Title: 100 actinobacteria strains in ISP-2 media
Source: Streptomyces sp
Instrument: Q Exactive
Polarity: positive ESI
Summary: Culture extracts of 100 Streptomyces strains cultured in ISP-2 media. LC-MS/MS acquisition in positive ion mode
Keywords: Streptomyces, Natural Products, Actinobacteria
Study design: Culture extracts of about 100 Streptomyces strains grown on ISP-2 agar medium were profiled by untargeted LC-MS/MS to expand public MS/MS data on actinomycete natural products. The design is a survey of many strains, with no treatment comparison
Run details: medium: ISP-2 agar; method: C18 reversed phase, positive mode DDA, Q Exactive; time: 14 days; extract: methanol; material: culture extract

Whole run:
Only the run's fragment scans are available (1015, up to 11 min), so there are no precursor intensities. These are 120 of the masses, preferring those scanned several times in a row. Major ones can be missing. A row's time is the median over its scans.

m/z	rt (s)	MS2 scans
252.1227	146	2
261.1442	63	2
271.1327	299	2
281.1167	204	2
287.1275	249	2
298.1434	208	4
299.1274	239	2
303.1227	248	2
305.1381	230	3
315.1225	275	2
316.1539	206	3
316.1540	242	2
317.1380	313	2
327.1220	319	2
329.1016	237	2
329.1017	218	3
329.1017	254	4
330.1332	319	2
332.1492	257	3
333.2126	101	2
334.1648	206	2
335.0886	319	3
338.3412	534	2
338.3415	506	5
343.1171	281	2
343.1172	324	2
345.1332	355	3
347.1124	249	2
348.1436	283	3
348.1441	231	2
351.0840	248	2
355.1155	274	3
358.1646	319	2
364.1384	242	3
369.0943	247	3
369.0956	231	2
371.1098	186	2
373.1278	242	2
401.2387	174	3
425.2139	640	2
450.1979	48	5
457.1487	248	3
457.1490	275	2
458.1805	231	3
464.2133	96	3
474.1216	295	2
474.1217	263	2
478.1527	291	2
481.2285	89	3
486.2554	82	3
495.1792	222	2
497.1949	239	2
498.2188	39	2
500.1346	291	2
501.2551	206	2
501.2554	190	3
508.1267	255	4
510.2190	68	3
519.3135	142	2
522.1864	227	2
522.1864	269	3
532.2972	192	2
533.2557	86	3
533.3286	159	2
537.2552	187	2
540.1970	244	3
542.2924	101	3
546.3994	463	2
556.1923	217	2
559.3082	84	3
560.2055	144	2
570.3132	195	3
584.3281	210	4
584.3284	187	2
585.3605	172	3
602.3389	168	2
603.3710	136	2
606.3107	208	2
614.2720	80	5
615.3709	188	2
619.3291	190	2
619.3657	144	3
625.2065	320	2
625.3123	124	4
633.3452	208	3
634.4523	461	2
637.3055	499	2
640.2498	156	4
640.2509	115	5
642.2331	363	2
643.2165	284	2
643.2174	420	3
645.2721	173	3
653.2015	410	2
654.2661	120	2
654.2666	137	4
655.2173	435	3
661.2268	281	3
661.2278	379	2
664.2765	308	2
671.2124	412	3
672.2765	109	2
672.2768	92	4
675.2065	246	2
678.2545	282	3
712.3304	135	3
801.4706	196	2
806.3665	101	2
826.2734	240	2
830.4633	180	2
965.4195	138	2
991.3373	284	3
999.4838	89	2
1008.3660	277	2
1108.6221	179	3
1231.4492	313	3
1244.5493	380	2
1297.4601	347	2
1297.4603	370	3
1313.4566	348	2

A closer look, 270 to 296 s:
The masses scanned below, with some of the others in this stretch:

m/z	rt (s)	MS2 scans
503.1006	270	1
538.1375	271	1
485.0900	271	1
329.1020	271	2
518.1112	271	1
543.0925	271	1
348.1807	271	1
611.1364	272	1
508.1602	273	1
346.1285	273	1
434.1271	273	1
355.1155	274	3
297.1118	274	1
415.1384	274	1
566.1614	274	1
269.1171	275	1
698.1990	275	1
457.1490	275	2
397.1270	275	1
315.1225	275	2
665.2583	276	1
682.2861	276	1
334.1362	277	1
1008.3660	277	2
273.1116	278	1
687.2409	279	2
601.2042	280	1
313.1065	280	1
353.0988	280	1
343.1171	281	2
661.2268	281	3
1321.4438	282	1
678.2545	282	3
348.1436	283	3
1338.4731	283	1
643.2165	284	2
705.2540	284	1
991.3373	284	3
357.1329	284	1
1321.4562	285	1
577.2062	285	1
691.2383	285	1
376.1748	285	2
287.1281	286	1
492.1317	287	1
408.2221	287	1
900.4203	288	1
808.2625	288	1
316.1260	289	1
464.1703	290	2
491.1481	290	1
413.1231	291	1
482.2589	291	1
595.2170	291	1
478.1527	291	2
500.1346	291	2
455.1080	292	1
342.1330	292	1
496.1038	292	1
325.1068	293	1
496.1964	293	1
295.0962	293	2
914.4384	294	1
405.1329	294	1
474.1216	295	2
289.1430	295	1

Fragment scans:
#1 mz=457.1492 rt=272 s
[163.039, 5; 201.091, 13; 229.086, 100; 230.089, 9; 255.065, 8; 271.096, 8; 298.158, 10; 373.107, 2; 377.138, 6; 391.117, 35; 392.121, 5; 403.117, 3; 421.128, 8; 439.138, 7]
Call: Tentative composition C24H25O9+. Estimated probability 0.69.
Peaks: 439.138 C24H23O8+ (loss of H2O); 421.128 C24H21O7+ (loss of 2 H2O); 391.117 C23H19O6+; 377.138 C23H21O5+ (loss of CH4O4); 271.096 C16H15O4+; 255.065 C15H11O4+; 229.086 C14H13O3+; 201.091 C13H13O2+; 163.039 C9H7O3+

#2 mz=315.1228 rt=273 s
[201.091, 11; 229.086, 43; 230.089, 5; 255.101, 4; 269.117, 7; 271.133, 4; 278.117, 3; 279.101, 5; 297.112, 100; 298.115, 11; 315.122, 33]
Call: C18H19O5+; most likely C18H18O5 as [M+H]+. No structure assigned. Estimated probability 0.88.
Peaks: 315.122 C18H19O5+ (precursor); 297.112 C18H17O4+ (loss of H2O); 279.101 C18H15O3+ (loss of 2 H2O); 269.117 C17H17O3+ (loss of CH2O2); 229.086 C14H13O3+ (loss of C4H6O2); 201.091 C13H13O2+

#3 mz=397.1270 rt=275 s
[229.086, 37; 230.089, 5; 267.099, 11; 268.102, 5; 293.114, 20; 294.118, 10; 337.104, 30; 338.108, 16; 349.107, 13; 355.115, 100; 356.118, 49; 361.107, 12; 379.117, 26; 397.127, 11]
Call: Tentative composition C22H21O7+. Another ion of the same compound would help confirm this.

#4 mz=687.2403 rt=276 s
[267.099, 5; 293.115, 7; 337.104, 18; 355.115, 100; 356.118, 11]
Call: Tentative composition C36H40NaO12+. Estimated probability 0.72.
Peaks: 355.115 C18H20NaO6+; 337.104 C18H18NaO5+; 293.115 C17H18NaO3+; 267.099 C15H16NaO3+

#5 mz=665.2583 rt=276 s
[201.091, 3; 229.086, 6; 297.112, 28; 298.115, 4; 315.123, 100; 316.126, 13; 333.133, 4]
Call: Tentative composition C36H41O12+. Another ion of the same compound would help confirm this. Estimated probability 0.70.
Peaks: 333.133 C18H21O6+; 315.123 C18H19O5+; 297.112 C18H17O4+; 229.086 C14H13O3+

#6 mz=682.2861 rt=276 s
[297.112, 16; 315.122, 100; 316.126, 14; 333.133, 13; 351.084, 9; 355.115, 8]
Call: Tentative composition C36H44NO12+. Another ion of the same compound would help confirm this. Estimated probability 0.70.
Peaks: 333.133 C18H21O6+; 315.122 C18H19O5+; 297.112 C18H17O4+

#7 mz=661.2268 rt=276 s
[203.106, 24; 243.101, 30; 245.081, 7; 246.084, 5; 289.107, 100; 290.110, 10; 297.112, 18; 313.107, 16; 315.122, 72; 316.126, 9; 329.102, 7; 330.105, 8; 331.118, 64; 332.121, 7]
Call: Tentative composition C36H37O12+. A better scan would help confirm this. Estimated probability 0.84.
Peaks: 331.118 C18H19O6+; 329.102 C18H17O6+; 315.122 C18H19O5+; 313.107 C18H17O5+; 297.112 C18H17O4+; 289.107 C16H17O5+; 245.081 C14H13O4+; 243.101 C15H15O3+; 203.106 C13H15O2+

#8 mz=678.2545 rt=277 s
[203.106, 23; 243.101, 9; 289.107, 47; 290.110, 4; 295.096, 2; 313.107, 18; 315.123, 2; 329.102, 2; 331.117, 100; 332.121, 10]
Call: Tentative composition C36H40NO12+. Estimated probability 0.57.
Peaks: 331.117 C18H19O6+; 313.107 C18H17O5+; 289.107 C16H17O5+; 243.101 C15H15O3+; 203.106 C13H15O2+

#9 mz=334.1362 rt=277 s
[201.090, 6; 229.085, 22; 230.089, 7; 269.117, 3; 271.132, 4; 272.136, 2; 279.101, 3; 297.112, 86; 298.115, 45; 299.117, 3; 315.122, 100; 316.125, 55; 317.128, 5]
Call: C18H21O6+; most likely C18H20O6 as [M+H]+. No structure assigned. The selected precursor is its M+1 isotope peak. Estimated probability 0.76.

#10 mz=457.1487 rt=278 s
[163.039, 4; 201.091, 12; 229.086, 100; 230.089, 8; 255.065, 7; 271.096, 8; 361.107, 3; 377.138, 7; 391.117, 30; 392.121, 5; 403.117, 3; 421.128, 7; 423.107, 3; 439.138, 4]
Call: Tentative composition C24H25O9+. Estimated probability 0.69.
Peaks: 439.138 C24H23O8+ (loss of H2O); 421.128 C24H21O7+ (loss of 2 H2O); 391.117 C23H19O6+; 377.138 C23H21O5+ (loss of CH4O4); 271.096 C16H15O4+; 255.065 C15H11O4+; 229.086 C14H13O3+; 201.091 C13H13O2+

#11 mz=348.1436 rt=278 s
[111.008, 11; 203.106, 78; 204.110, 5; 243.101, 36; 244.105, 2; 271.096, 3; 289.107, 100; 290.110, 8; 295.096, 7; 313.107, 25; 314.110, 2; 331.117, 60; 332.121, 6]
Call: C18H22NO6+; most likely C18H18O6 as [M+NH4]+. No structure assigned. Estimated probability 0.97.
Structure candidates for C18H18O6 [M+NH4]+, most likely first: CCCC1(O)CC(=O)c2c(Cc3cc(O)cc(=O)o3)cccc2O1: 0.08; Phaeochromycin B, CCCc1cc(O)c2c(c1-c1cc(O)cc(=O)o1)CC(O)CC2=O: 0.08; other: 0.84
Peaks: 331.117 C18H19O6+ (loss of NH3); 313.107 C18H17O5+ (loss of H2O + NH3); 295.096 C18H15O4+ (loss of 2 H2O + NH3); 289.107 C16H17O5+ (loss of C2H5NO); 243.101 C15H15O3+; 203.106 C13H15O2+; 111.008 C5H3O3+

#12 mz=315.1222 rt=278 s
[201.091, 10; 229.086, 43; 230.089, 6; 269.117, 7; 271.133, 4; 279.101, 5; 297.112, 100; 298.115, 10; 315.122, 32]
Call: Ion formula C18H19O5+; adduct and structure open. Estimated probability 1.00.
Peaks: 315.122 C18H19O5+ (precursor); 297.112 C18H17O4+ (loss of H2O); 279.101 C18H15O3+ (loss of 2 H2O); 269.117 C17H17O3+ (loss of CH2O2); 229.086 C14H13O3+ (loss of C4H6O2); 201.091 C13H13O2+

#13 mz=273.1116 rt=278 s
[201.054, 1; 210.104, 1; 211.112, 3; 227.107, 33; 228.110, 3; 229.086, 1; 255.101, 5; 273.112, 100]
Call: Ion formula C16H17O4+; adduct and structure open. Estimated probability 1.00.
Peaks: 273.112 C16H17O4+ (precursor); 255.101 C16H15O3+ (loss of H2O); 227.107 C15H15O2+ (loss of CH2O2); 211.112 C15H15O+ (loss of CH2O3)

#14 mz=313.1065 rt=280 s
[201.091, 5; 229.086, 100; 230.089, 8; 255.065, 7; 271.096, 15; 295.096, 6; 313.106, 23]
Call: Ion formula C18H17O5+; adduct and structure open. Estimated probability 0.99.
Peaks: 313.106 C18H17O5+ (precursor); 295.096 C18H15O4+ (loss of H2O); 271.096 C16H15O4+ (loss of C2H2O); 255.065 C15H11O4+ (loss of C3H6O); 229.086 C14H13O3+ (loss of C4H4O2); 201.091 C13H13O2+

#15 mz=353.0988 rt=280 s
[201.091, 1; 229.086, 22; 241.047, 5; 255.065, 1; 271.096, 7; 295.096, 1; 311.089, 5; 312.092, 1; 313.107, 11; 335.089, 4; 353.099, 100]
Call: Comes out with scan 11, and together they fit one molecule, C18H18O6, as [M+NH4]+ there and [M+Na]+ here. The ion is then C18H18NaO6+.
Peaks: 353.099 C18H18NaO6+ (precursor); 335.089 C18H16NaO5+ (loss of H2O); 313.107 C18H17O5+ (loss of HNaO); 311.089 C16H16NaO5+ (loss of C2H2O); 295.096 C18H15O4+; 271.096 C16H15O4+ (loss of C2H3NaO2); 255.065 C15H11O4+ (loss of C3H7NaO2); 241.047 C12H10NaO4+; 229.086 C14H13O3+

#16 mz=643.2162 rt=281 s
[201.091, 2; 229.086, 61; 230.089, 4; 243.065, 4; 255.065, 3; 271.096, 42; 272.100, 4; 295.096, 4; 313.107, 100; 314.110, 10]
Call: Tentative composition C36H35O11+. Another ion of the same compound would help confirm this. Estimated probability 0.90.
Peaks: 313.107 C18H17O5+; 295.096 C18H15O4+; 271.096 C16H15O4+; 229.086 C14H13O3+

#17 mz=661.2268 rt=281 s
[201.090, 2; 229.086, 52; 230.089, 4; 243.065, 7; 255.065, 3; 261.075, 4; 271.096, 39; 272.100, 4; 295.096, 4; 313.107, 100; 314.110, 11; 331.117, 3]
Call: Comes out with scan 11, and together they fit one molecule, C18H18O6, as [M+NH4]+ there and [2M+H]+ here. So this ion is probably C36H37O12+.
Peaks: 313.107 C18H17O5+; 271.096 C16H15O4+; 243.065 C14H11O4+; 229.086 C14H13O3+

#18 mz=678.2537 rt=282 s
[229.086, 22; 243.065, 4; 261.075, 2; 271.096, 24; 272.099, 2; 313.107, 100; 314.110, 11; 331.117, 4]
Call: Appears at about the same time as scan 11, and together they fit one molecule, C18H18O6, as [M+NH4]+ there and [2M+NH4]+ here. The ion is then C36H40NO12+.
Structure candidates for C36H36O12 [M+NH4]+, most likely first: Tricholomenyn E, C=C(C#CC1=CC(OC(C)=O)C(O)C(OC(=O)C(C)=CCCC(=C)C#Cc2cc(OC(C)=O)cc(O)c2O)C1=O)CCC=C(C)C(=O)O: 0.08; Tricholomenyn C, C=C(C#CC1=CC(OC(C)=O)C(O)C(OC(=O)C(C)=CCCC(=C)C#CC2=CC(OC(C)=O)C3OC3C2=O)C1=O)CCC=C(C)C(=O)O: 0.04; other: 0.88
Peaks: 313.107 C18H17O5+; 271.096 C16H15O4+; 229.086 C14H13O3+

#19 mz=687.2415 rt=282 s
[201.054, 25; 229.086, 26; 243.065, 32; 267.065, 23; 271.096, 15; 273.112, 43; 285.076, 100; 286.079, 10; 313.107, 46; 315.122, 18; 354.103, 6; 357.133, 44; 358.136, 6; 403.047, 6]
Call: Tentative composition C36H40NaO12+. A better scan would help confirm this. Estimated probability 0.69.
Peaks: 357.133 C20H21O6+; 315.122 C18H19O5+; 313.107 C18H17O5+; 285.076 C16H13O5+; 273.112 C16H17O4+; 271.096 C16H15O4+; 267.065 C16H11O4+; 243.065 C14H11O4+; 229.086 C14H13O3+; 201.054 C12H9O3+

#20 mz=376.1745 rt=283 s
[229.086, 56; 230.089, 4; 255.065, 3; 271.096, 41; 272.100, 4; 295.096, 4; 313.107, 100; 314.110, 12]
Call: C20H26NO6+; most likely C20H22O6 as [M+NH4]+. No structure assigned. Estimated probability 0.96.
Peaks: 313.107 C18H17O5+; 271.096 C16H15O4+; 229.086 C14H13O3+

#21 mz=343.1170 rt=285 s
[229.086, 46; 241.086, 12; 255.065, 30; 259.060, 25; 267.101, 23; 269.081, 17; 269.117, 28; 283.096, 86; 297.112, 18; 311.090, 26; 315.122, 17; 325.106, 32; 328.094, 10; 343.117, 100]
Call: Ion formula C19H19O6+; adduct and structure open. Estimated probability 1.00.
Peaks: 343.117 C19H19O6+ (precursor); 328.094 C18H16O6+•; 325.106 C19H17O5+ (loss of H2O); 315.122 C18H19O5+ (loss of CO); 311.090 C18H15O5+ (loss of CH4O); 297.112 C18H17O4+ (loss of CH2O2); 283.096 C17H15O4+ (loss of C2H4O2); 269.117 C17H17O3+ (loss of C2H2O3); 269.081 C16H13O4+ (loss of C3H6O2); 267.101 C17H15O3+ (loss of C2H4O3); 259.060 C14H11O5+ (loss of C5H8O); 255.065 C15H11O4+ (loss of C4H8O2); 241.086 C15H13O3+; 229.086 C14H13O3+

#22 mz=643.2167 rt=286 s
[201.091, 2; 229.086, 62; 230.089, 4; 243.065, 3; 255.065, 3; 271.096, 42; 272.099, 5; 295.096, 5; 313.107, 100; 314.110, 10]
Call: Tentative composition C36H35O11+. Another ion of the same compound would help confirm this. Estimated probability 0.88.
Peaks: 313.107 C18H17O5+; 295.096 C18H15O4+; 271.096 C16H15O4+; 229.086 C14H13O3+

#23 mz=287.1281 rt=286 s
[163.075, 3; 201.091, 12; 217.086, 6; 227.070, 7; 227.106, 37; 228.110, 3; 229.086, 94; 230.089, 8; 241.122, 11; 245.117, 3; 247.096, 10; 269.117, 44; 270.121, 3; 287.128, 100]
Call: Ion formula C17H19O4+; adduct and structure open. Estimated probability 0.97.
Peaks: 287.128 C17H19O4+ (precursor); 269.117 C17H17O3+ (loss of H2O); 247.096 C14H15O4+ (loss of C3H4); 241.122 C16H17O2+ (loss of CH2O2); 229.086 C14H13O3+ (loss of C3H6O); 227.106 C15H15O2+ (loss of C2H4O2); 227.070 C14H11O3+ (loss of C3H8O); 217.086 C13H13O3+ (loss of C4H6O); 201.091 C13H13O2+ (loss of C4H6O2)

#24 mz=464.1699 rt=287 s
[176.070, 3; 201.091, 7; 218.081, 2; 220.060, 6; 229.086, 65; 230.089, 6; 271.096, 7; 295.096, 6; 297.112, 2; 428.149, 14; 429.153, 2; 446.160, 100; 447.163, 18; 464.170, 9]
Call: C26H26NO7+; most likely C26H25NO7 as [M+H]+. No structure assigned. Estimated probability 0.91.
Peaks: 464.170 C26H26NO7+ (precursor); 446.160 C26H24NO6+ (loss of H2O); 428.149 C26H22NO5+ (loss of 2 H2O); 295.096 C18H15O4+; 271.096 C16H15O4+; 229.086 C14H13O3+; 220.060 C11H10NO4+; 201.091 C13H13O2+

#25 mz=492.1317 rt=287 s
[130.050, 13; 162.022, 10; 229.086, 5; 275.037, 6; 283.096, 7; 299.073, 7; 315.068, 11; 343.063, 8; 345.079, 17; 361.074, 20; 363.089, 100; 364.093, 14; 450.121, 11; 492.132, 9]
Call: Tentative composition C23H26NO9S+. Another ion of the same compound would help confirm this. Estimated probability 0.87.
Peaks: 492.132 C23H26NO9S+ (precursor); 450.121 C21H24NO8S+ (loss of C2H2O); 363.089 C18H19O6S+; 361.074 C18H17O6S+; 345.079 C18H17O5S+; 343.063 C18H15O5S+; 315.068 C17H15O4S+; 299.073 C17H15O3S+; 283.096 C17H15O4+; 275.037 C14H11O4S+; 229.086 C14H13O3+; 162.022 C5H8NO3S+; 130.050 C5H8NO3+

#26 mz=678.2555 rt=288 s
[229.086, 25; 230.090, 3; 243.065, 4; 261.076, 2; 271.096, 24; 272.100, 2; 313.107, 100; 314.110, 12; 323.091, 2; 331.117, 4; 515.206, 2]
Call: Appears at about the same time as scan 11, and the two masses fit one molecule, C18H18O6, as [M+NH4]+ there and [2M+NH4]+ here. So this ion is probably C36H40NO12+.
Structure candidates for C36H36O12 [M+NH4]+, most likely first: Tricholomenyn E, C=C(C#CC1=CC(OC(C)=O)C(O)C(OC(=O)C(C)=CCCC(=C)C#Cc2cc(OC(C)=O)cc(O)c2O)C1=O)CCC=C(C)C(=O)O: 0.08; Tricholomenyn C, C=C(C#CC1=CC(OC(C)=O)C(O)C(OC(=O)C(C)=CCCC(=C)C#CC2=CC(OC(C)=O)C3OC3C2=O)C1=O)CCC=C(C)C(=O)O: 0.04; other: 0.88
Peaks: 313.107 C18H17O5+; 271.096 C16H15O4+; 229.086 C14H13O3+

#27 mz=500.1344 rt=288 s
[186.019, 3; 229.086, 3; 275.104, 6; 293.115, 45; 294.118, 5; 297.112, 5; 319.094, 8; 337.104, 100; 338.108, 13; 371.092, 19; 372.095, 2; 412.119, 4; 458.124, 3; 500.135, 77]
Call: Tentative composition C23H27NNaO8S+. Another ion of the same compound would help confirm this. Estimated probability 0.84.
Peaks: 500.135 C23H27NNaO8S+ (precursor); 412.119 C20H23NNaO5S+ (loss of C3H4O3); 371.092 C18H20NaO5S+; 337.104 C18H18NaO5+; 319.094 C18H16NaO4+; 293.115 C17H18NaO3+; 275.104 C17H16NaO2+

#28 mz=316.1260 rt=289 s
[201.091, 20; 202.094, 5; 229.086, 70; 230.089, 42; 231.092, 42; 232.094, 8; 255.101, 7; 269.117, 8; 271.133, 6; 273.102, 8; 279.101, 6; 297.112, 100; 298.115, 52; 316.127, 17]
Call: Likely calcium adduct ion: CaC13H26NO3S+. Estimated probability 0.64.

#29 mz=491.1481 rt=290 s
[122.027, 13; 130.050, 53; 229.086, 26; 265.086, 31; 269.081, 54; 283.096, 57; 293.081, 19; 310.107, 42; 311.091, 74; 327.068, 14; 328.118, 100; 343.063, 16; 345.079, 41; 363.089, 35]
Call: Tentative composition C23H27N2O8S+. Estimated probability 0.81.
Peaks: 363.089 C18H19O6S+; 345.079 C18H17O5S+; 343.063 C18H15O5S+; 328.118 C18H18NO5+; 327.068 C18H15O4S+; 310.107 C18H16NO4+; 130.050 C5H8NO3+; 122.027 C3H8NO2S+

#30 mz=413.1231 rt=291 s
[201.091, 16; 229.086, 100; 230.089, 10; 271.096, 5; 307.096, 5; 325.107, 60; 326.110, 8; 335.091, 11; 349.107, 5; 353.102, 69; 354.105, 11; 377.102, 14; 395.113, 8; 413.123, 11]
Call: C22H21O8+; most likely C22H20O8 as [M+H]+. No structure assigned. Estimated probability 0.85.
Peaks: 413.123 C22H21O8+ (precursor); 395.113 C22H19O7+ (loss of H2O); 377.102 C22H17O6+ (loss of 2 H2O); 353.102 C20H17O6+ (loss of C2H4O2); 349.107 C21H17O5+ (loss of CH2O2 + H2O); 335.091 C20H15O5+ (loss of C2H6O3); 325.107 C19H17O5+ (loss of C3H4O3); 307.096 C19H15O4+; 271.096 C16H15O4+; 229.086 C14H13O3+; 201.091 C13H13O2+

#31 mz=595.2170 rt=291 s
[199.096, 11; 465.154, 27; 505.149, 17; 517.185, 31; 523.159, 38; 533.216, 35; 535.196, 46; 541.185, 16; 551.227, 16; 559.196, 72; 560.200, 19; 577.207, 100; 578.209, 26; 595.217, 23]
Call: Tentative composition C32H35O11+. Estimated probability 0.80.
Peaks: 595.217 C32H35O11+ (precursor); 577.207 C32H33O10+ (loss of H2O); 559.196 C32H31O9+ (loss of 2 H2O); 551.227 C31H35O9+ (loss of CO2); 541.185 C32H29O8+ (loss of 3 H2O); 535.196 C30H31O9+ (loss of C2H4O2); 533.216 C31H33O8+ (loss of CH2O3); 523.159 C28H27O10+ (loss of C4H8O); 517.185 C30H29O8+ (loss of C2H6O3); 505.149 C28H25O9+ (loss of C4H10O2); 465.154 C26H25O8+; 199.096 C10H15O4+

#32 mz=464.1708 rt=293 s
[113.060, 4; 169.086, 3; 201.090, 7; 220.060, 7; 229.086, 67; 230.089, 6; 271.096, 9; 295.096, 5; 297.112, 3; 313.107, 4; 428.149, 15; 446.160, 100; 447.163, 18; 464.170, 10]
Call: C26H26NO7+; most likely C26H25NO7 as [M+H]+. No structure assigned. Estimated probability 0.90.
Peaks: 464.170 C26H26NO7+ (precursor); 446.160 C26H24NO6+ (loss of H2O); 428.149 C26H22NO5+ (loss of 2 H2O); 295.096 C18H15O4+; 271.096 C16H15O4+; 229.086 C14H13O3+; 220.060 C11H10NO4+; 201.090 C13H13O2+

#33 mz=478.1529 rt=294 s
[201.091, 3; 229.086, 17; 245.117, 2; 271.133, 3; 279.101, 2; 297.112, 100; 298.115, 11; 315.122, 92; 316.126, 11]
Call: Tentative composition C23H28NO8S+. Estimated probability 0.86.
Peaks: 315.122 C18H19O5+; 297.112 C18H17O4+; 229.086 C14H13O3+

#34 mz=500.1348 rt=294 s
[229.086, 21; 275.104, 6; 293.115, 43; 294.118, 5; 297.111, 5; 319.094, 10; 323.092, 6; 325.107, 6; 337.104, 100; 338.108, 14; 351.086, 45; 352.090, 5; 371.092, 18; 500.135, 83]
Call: Tentative composition C23H27NNaO8S+. Another ion of the same compound would help confirm this. Estimated probability 0.84.
Peaks: 500.135 C23H27NNaO8S+ (precursor); 371.092 C18H20NaO5S+; 337.104 C18H18NaO5+; 319.094 C18H16NaO4+; 297.111 C18H17O4+; 293.115 C17H18NaO3+; 275.104 C17H16NaO2+

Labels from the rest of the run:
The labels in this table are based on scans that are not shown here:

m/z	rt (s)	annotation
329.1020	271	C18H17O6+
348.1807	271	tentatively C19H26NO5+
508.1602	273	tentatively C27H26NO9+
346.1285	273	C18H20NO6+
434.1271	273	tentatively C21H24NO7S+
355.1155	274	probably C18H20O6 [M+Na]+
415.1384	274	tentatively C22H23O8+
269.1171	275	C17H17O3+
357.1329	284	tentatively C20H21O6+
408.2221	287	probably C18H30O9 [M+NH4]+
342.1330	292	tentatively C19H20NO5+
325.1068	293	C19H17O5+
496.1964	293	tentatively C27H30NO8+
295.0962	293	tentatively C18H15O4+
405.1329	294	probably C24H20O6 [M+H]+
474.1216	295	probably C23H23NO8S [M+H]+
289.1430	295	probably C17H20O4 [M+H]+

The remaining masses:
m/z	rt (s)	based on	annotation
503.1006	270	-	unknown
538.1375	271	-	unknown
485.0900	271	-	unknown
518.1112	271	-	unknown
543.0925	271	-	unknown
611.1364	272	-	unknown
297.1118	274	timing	probably [M+H-H2O]+ of the molecule that gives 315.1225 (C18H18O5)
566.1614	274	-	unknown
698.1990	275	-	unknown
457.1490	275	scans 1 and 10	tentatively C24H25O9+
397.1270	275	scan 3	tentatively C22H21O7+
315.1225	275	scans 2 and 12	probably C18H18O5 [M+H]+
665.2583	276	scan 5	tentatively C36H41O12+
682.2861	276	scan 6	tentatively C36H44NO12+
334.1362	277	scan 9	perhaps an isotope peak of C18H21O6+
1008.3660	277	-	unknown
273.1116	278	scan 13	C16H17O4+
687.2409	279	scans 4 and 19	tentatively C36H40NaO12+
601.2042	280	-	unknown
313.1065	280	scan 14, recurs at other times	C18H17O5+ (perhaps background, or a peak's tail)
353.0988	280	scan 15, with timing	probably [M+Na]+ of the molecule that gives 348.1436 (C18H18O6)
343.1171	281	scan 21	C19H19O6+
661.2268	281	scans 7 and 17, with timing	probably [2M+H]+ of the molecule that gives 348.1436 (C18H18O6)
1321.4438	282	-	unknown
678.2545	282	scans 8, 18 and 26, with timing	probably [2M+NH4]+ of the molecule that gives 348.1436 (C18H18O6)
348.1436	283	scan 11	probably C18H18O6 [M+NH4]+
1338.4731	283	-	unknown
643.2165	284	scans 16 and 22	tentatively C36H35O11+
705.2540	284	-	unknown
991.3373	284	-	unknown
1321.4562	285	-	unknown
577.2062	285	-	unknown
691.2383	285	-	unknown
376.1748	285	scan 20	probably C20H22O6 [M+NH4]+
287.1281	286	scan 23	C17H19O4+
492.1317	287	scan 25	tentatively C23H26NO9S+
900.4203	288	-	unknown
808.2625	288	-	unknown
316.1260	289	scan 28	probably a calcium adduct ion
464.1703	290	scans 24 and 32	probably C26H25NO7 [M+H]+
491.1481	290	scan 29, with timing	probably [M+NH4]+ of the molecule that gives 474.1216 (C23H23NO8S)
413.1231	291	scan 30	probably C22H20O8 [M+H]+
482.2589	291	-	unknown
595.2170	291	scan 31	tentatively C32H35O11+
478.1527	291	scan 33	tentatively C23H28NO8S+
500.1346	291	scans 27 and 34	tentatively C23H27NNaO8S+
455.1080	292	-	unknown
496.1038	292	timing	probably [M+Na]+ of the molecule that gives 474.1216 (C23H23NO8S)
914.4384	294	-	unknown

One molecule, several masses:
- At 275 s, 2 masses probably come from one molecule, C18H18O5: 315.1225 [M+H]+ and 297.1118 [M+H-H2O]+.
- At 283 s, 4 masses probably come from one molecule, C18H18O6: 348.1436 [M+NH4]+, 353.0988 [M+Na]+, 661.2268 [2M+H]+ and 678.2545 [2M+NH4]+.
- At 295 s, 3 masses probably come from one molecule, C23H23NO8S: 474.1216 [M+H]+, 496.1038 [M+Na]+ and 491.1481 [M+NH4]+.